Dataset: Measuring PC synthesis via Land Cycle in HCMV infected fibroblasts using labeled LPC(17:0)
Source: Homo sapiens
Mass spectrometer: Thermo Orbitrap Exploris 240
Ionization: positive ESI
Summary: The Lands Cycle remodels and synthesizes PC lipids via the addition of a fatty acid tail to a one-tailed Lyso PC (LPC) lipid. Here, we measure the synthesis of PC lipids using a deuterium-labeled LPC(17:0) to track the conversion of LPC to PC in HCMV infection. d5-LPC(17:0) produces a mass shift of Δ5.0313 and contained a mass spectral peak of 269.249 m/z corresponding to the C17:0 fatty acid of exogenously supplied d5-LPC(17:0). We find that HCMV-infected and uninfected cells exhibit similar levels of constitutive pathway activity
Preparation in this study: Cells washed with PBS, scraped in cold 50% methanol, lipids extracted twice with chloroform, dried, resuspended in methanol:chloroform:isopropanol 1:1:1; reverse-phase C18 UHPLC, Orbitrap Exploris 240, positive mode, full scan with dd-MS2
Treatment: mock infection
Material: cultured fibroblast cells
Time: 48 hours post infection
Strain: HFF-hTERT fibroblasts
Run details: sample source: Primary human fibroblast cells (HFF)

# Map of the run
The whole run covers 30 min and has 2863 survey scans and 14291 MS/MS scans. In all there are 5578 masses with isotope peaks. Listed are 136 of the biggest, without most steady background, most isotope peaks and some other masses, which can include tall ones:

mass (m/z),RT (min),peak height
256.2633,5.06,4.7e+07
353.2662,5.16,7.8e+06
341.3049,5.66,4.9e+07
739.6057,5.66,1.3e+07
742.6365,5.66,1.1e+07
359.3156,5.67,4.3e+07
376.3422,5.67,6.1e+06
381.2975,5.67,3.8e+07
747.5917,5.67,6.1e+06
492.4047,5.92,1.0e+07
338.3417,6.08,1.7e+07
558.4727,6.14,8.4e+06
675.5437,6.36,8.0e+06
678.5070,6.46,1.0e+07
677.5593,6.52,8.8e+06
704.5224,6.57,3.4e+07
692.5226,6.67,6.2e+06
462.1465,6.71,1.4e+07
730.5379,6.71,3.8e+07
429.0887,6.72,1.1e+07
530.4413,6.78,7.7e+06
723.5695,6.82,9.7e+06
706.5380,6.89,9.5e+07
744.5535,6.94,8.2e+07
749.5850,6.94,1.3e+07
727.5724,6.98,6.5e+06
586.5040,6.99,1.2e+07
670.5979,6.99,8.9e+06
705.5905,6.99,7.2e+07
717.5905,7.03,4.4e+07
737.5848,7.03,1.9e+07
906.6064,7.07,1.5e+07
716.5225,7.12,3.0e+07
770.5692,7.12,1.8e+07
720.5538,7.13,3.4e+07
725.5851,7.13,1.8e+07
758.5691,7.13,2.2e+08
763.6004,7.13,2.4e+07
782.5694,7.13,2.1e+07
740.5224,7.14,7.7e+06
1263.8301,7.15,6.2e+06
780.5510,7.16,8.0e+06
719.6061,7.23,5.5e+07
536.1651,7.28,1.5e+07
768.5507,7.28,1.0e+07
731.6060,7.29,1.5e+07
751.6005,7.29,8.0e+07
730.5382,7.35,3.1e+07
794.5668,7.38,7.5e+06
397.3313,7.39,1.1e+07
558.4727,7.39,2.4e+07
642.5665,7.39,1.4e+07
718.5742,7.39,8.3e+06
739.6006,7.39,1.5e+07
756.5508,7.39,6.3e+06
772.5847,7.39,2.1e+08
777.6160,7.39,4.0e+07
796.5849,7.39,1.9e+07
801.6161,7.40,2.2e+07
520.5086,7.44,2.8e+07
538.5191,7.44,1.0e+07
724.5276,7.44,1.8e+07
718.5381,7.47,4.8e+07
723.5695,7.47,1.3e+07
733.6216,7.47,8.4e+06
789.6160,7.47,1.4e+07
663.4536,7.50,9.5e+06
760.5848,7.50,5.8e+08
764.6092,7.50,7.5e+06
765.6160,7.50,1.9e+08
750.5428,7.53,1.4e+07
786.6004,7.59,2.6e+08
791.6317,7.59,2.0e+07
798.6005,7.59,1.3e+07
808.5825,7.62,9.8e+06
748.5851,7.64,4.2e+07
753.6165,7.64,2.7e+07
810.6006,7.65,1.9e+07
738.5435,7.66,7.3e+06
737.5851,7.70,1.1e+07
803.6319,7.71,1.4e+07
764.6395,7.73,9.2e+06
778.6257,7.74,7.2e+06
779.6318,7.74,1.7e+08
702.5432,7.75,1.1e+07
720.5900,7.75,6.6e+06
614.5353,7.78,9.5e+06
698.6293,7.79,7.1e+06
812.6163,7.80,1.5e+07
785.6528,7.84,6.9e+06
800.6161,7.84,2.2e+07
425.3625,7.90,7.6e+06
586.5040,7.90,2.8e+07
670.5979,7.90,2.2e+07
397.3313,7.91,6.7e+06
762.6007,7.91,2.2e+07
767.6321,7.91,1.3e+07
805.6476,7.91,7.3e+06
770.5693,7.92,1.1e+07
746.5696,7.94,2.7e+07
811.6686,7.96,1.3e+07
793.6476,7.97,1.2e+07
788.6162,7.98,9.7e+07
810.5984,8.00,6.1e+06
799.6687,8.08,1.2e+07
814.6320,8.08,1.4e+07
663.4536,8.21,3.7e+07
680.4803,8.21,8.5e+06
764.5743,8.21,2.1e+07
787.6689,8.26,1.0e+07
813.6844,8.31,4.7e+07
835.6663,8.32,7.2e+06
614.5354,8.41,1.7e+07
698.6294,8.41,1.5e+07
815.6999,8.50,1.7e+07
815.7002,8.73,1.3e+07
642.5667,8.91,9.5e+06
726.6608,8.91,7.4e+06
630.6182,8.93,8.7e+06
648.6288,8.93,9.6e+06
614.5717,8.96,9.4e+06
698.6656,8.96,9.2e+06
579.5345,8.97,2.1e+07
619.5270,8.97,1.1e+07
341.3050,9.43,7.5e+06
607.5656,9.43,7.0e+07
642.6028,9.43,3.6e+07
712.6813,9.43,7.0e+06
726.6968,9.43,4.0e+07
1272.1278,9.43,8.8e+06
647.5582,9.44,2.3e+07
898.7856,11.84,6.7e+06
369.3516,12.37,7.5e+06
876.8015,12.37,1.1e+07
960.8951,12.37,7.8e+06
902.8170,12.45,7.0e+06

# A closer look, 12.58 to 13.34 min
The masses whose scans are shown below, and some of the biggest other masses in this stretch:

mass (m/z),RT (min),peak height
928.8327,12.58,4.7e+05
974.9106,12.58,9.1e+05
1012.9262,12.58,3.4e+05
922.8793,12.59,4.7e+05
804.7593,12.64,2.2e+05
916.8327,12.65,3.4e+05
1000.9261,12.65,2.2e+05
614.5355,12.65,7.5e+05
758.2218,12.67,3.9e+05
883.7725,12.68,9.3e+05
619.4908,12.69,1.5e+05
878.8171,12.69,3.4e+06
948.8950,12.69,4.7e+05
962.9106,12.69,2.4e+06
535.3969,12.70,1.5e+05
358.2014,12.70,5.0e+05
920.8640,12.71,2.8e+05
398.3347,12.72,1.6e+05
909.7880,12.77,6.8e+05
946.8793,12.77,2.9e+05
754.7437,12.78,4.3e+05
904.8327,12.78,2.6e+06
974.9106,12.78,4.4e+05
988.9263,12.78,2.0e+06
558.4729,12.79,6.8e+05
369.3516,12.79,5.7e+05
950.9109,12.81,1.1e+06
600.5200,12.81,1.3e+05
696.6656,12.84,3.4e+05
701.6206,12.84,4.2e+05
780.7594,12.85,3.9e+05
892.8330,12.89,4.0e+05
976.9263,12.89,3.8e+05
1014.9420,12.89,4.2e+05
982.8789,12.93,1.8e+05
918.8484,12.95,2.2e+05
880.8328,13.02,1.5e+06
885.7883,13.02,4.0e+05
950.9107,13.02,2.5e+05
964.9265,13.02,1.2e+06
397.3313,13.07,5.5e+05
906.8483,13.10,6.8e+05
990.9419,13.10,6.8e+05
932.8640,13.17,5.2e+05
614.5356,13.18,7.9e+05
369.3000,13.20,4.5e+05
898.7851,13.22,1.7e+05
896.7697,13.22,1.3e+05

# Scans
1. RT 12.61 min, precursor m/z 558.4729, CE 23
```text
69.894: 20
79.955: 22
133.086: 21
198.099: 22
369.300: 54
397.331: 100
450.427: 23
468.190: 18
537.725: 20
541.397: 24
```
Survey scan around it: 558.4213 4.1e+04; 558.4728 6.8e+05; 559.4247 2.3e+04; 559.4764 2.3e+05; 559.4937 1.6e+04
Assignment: C32H64NO6+; most likely C32H60O6 as [M+NH4]+. No structure assigned. This scan alone may not settle the call.
Structure candidates for C32H60O6 [M+NH4]+, most likely first: 2,2-bis(octanoyloxymethyl)butyl decanoate, CCCCCCCCCC(=O)OCC(CC)(COC(=O)CCCCCCC)COC(=O)CCCCCCC, p=0.07 | something else, p=0.93
Peaks: 369.300 C22H41O4+ loss of C10H23NO2 | 397.331 C24H45O4+ loss of C8H19NO2

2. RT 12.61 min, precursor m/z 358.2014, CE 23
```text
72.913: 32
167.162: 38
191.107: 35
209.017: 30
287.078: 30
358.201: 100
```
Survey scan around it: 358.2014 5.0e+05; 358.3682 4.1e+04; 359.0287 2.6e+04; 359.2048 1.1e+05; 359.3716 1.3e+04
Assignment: Tentative composition C21H28NO4+.

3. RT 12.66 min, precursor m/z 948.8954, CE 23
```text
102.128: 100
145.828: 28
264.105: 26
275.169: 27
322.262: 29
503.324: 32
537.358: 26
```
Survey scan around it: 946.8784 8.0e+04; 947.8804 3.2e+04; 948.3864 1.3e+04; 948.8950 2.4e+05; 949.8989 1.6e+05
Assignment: Tentative composition C60H118NO6+.

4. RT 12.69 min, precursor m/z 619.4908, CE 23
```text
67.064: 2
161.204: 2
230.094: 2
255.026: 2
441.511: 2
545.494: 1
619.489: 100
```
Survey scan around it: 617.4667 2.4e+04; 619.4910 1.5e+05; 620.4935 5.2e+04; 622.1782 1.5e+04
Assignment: Composition C36H68NaO6+; not identified further. This ion alone may not settle the call.

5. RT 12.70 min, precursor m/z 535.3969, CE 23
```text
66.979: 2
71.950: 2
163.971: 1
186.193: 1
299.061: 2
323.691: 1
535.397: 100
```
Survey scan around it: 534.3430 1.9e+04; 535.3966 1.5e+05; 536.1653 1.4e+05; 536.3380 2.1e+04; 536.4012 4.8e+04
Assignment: Reads as siloxane background ion. This scan alone may not settle the call.

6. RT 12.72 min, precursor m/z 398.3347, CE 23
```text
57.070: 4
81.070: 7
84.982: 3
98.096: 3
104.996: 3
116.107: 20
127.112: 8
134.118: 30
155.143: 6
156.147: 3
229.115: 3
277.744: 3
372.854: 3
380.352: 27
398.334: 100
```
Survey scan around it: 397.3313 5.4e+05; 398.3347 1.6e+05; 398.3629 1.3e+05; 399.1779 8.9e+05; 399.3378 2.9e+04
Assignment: Composition C24H45O4+; not identified further. The selected precursor is its M+1 isotope peak.

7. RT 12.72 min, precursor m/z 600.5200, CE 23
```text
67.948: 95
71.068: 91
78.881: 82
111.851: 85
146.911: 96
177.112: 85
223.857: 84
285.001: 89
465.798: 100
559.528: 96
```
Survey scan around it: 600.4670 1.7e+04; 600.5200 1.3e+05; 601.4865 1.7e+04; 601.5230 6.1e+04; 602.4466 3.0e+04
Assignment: Reads as inorganic or metal-containing ion.

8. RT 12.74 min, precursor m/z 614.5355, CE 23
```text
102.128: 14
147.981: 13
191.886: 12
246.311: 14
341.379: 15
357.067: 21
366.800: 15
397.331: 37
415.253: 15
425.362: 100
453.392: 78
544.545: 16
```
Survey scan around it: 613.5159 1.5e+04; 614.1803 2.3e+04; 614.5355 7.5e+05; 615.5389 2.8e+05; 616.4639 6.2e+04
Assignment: C36H72NO6+; most likely C36H68O6 as [M+NH4]+. No structure assigned.

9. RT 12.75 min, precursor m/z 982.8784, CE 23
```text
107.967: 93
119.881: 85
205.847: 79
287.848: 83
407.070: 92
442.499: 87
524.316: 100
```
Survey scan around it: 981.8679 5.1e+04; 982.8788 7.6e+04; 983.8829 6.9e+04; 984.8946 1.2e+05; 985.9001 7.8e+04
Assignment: Tentative composition C63H116NO6+. This scan alone may not settle the call. Much of the strong signal is not assigned to this ion.

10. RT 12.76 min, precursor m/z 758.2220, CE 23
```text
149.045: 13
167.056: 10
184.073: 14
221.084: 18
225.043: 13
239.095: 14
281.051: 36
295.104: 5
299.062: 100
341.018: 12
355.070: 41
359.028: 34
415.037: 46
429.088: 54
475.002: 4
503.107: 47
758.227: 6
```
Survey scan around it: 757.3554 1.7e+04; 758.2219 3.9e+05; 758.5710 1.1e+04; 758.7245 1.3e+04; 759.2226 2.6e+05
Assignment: No confident formula. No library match.

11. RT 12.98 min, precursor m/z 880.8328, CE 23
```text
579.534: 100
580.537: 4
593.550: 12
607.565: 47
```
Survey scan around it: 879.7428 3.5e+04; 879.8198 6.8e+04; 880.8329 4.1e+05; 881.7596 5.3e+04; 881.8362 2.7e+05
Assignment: Level 3: TG 52:0 | C55H106O6 | [M+NH4]+.
Peaks: 579.534 C37H71O4+ | 593.550 C38H73O4+ | 607.565 C39H75O4+

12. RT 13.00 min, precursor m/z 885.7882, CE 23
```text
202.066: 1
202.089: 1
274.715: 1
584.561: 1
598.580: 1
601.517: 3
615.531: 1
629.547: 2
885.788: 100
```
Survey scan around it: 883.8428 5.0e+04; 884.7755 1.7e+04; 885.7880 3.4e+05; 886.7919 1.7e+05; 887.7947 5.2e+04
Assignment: Appears at about the same time as scan 11, and together they fit one molecule, C55H106O6, as [M+NH4]+ there and [M+Na]+ here. So this ion is probably C55H106NaO6+.
Peaks: 601.517 C37H70NaO4+ | 615.531 C38H72NaO4+ | 629.547 C39H74NaO4+ | 885.788 C55H106NaO6+ (precursor)

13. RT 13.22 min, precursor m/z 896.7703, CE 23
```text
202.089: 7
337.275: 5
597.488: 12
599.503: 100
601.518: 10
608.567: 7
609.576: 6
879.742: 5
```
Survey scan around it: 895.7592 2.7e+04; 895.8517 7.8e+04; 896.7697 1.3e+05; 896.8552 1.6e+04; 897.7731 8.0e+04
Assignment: C57H102NO6+; most likely C57H98O6 as [M+NH4]+. No structure assigned. Class: Glycerolipids.
Peaks: 597.488 C39H65O4+ | 599.503 C39H67O4+ | 601.518 C39H69O4+ | 879.742 C57H99O6+ loss of NH3

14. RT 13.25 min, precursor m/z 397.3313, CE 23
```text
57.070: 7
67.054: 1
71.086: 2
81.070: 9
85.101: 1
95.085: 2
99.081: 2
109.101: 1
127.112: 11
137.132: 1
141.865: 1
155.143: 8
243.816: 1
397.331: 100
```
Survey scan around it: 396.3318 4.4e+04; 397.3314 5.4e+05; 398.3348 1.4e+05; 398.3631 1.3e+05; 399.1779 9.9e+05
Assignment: Composition C24H45O4+; not identified further. Class: Fatty Acyls.
Peaks: 57.070 C4H9+ | 67.054 C5H7+ | 71.086 C5H11+ | 81.070 C6H9+ | 85.101 C6H13+ | 95.085 C7H11+ | 99.081 C6H11O+ | 109.101 C8H13+ | 127.112 C8H15O+ | 137.132 C10H17+ | 155.143 C10H19O+ | 397.331 C24H45O4+ (precursor)

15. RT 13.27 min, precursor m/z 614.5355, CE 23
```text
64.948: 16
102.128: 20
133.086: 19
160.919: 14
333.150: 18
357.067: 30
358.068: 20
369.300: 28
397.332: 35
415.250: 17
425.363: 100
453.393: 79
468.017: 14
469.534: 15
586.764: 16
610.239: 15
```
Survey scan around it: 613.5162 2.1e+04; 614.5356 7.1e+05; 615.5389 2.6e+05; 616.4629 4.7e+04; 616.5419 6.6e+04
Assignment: C36H72NO6+; most likely C36H68O6 as [M+NH4]+. No structure assigned. Class: Glycerolipids.
Peaks: 369.300 C22H41O4+ | 397.332 C24H45O4+ | 425.363 C26H49O4+ loss of C10H23NO2 | 453.393 C28H53O4+ loss of C8H19NO2

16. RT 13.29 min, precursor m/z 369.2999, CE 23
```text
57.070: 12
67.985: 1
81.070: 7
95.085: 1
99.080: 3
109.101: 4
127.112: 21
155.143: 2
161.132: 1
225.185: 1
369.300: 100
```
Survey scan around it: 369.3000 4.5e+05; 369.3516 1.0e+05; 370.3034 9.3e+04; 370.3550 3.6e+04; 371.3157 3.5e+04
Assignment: Composition C22H41O4+; not identified further. Class: Fatty Acyls. Possibly formed in the source.
Peaks: 57.070 C4H9+ | 81.070 C6H9+ | 95.085 C7H11+ | 99.080 C6H11O+ | 109.101 C8H13+ | 127.112 C8H15O+ | 155.143 C10H19O+ | 161.132 C12H17+ | 225.185 C14H25O2+ loss of C8H16O2 | 369.300 C22H41O4+ (precursor)

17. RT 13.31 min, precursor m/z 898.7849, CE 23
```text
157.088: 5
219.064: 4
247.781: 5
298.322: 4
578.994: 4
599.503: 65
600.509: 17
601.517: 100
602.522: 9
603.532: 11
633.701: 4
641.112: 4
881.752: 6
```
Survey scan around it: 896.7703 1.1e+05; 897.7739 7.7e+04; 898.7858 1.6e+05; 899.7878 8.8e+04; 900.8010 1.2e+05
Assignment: C57H104NO6+; most likely C57H100O6 as [M+NH4]+. No structure assigned. Class: Glycerolipids.
Peaks: 599.503 C39H67O4+ | 601.517 C39H69O4+

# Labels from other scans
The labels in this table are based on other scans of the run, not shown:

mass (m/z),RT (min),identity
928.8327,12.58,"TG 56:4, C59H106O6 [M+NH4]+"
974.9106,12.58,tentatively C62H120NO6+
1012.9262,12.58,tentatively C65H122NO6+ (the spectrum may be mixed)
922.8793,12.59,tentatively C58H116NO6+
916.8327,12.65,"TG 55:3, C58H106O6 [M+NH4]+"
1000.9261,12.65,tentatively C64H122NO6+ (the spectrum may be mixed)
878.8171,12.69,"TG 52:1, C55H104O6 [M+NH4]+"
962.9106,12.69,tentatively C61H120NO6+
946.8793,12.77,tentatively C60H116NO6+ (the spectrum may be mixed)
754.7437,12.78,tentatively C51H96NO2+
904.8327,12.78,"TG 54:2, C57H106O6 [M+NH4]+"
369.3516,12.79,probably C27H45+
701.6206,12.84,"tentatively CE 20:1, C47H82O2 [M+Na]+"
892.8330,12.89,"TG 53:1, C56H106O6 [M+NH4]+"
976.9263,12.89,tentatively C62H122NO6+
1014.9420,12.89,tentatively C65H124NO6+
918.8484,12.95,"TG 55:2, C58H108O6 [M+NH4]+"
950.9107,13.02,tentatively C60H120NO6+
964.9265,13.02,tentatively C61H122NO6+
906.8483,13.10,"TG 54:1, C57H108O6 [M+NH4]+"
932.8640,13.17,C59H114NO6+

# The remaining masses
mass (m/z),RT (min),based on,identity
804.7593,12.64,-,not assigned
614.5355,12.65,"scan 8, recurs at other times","probably C36H68O6 [M+NH4]+ (perhaps background, or a peak's tail)"
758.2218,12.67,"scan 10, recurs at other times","not assigned (perhaps background, or a peak's tail)"
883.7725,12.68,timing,probably [M+Na]+ of the molecule that gives 878.8171 (TG 52:1)
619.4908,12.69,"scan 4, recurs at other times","probably C36H68NaO6+ (perhaps background, or a peak's tail)"
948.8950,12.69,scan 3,tentatively C60H118NO6+
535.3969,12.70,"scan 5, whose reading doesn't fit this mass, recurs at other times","not assigned (perhaps background, or a peak's tail)"
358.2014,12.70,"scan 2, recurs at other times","tentatively C21H28NO4+ (perhaps background, or a peak's tail)"
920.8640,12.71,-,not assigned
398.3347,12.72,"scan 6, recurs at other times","perhaps an isotope peak of C24H45O4+ (perhaps background, or a peak's tail)"
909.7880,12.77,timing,probably [M+Na]+ of the molecule that gives 904.8327 (TG 54:2)
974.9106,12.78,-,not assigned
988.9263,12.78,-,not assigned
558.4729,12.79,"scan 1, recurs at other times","probably C32H60O6 [M+NH4]+ (perhaps background, or a peak's tail)"
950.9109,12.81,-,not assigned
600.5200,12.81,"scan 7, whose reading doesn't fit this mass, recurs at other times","not assigned (perhaps background, or a peak's tail)"
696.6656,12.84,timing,probably [M+NH4]+ of the molecule that gives 701.6206 (tentatively CE 20:1)
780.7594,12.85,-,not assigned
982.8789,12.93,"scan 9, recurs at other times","tentatively C63H116NO6+ (the spectrum may be mixed) (perhaps background, or a peak's tail)"
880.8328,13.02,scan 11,"TG 52:0, C55H106O6 [M+NH4]+"
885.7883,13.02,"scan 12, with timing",probably [M+Na]+ of the molecule that gives 880.8328 (TG 52:0)
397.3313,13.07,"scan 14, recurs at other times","C24H45O4+ (perhaps background, or a peak's tail)"
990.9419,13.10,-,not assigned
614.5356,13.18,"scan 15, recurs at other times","probably C36H68O6 [M+NH4]+ (perhaps background, or a peak's tail)"
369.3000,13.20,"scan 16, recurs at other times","C22H41O4+ (perhaps background, or a peak's tail)"
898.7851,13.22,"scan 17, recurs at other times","probably C57H100O6 [M+NH4]+ (perhaps background, or a peak's tail)"
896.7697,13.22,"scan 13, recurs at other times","probably C57H98O6 [M+NH4]+ (perhaps background, or a peak's tail)"

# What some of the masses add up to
- At 12.69 min, 2 masses probably come from one molecule, TG 52:1 (C55H104O6): 878.8171 [M+NH4]+ and 883.7725 [M+Na]+.
- At 12.78 min, 2 masses probably come from one molecule, TG 54:2 (C57H106O6): 904.8327 [M+NH4]+ and 909.7880 [M+Na]+.
- At 12.84 min, 2 masses probably come from one molecule, tentatively CE 20:1 (C47H82O2): 701.6206 [M+Na]+ and 696.6656 [M+NH4]+.
- At 13.02 min, 2 masses probably come from one molecule, TG 52:0 (C55H106O6): 880.8328 [M+NH4]+ and 885.7883 [M+Na]+.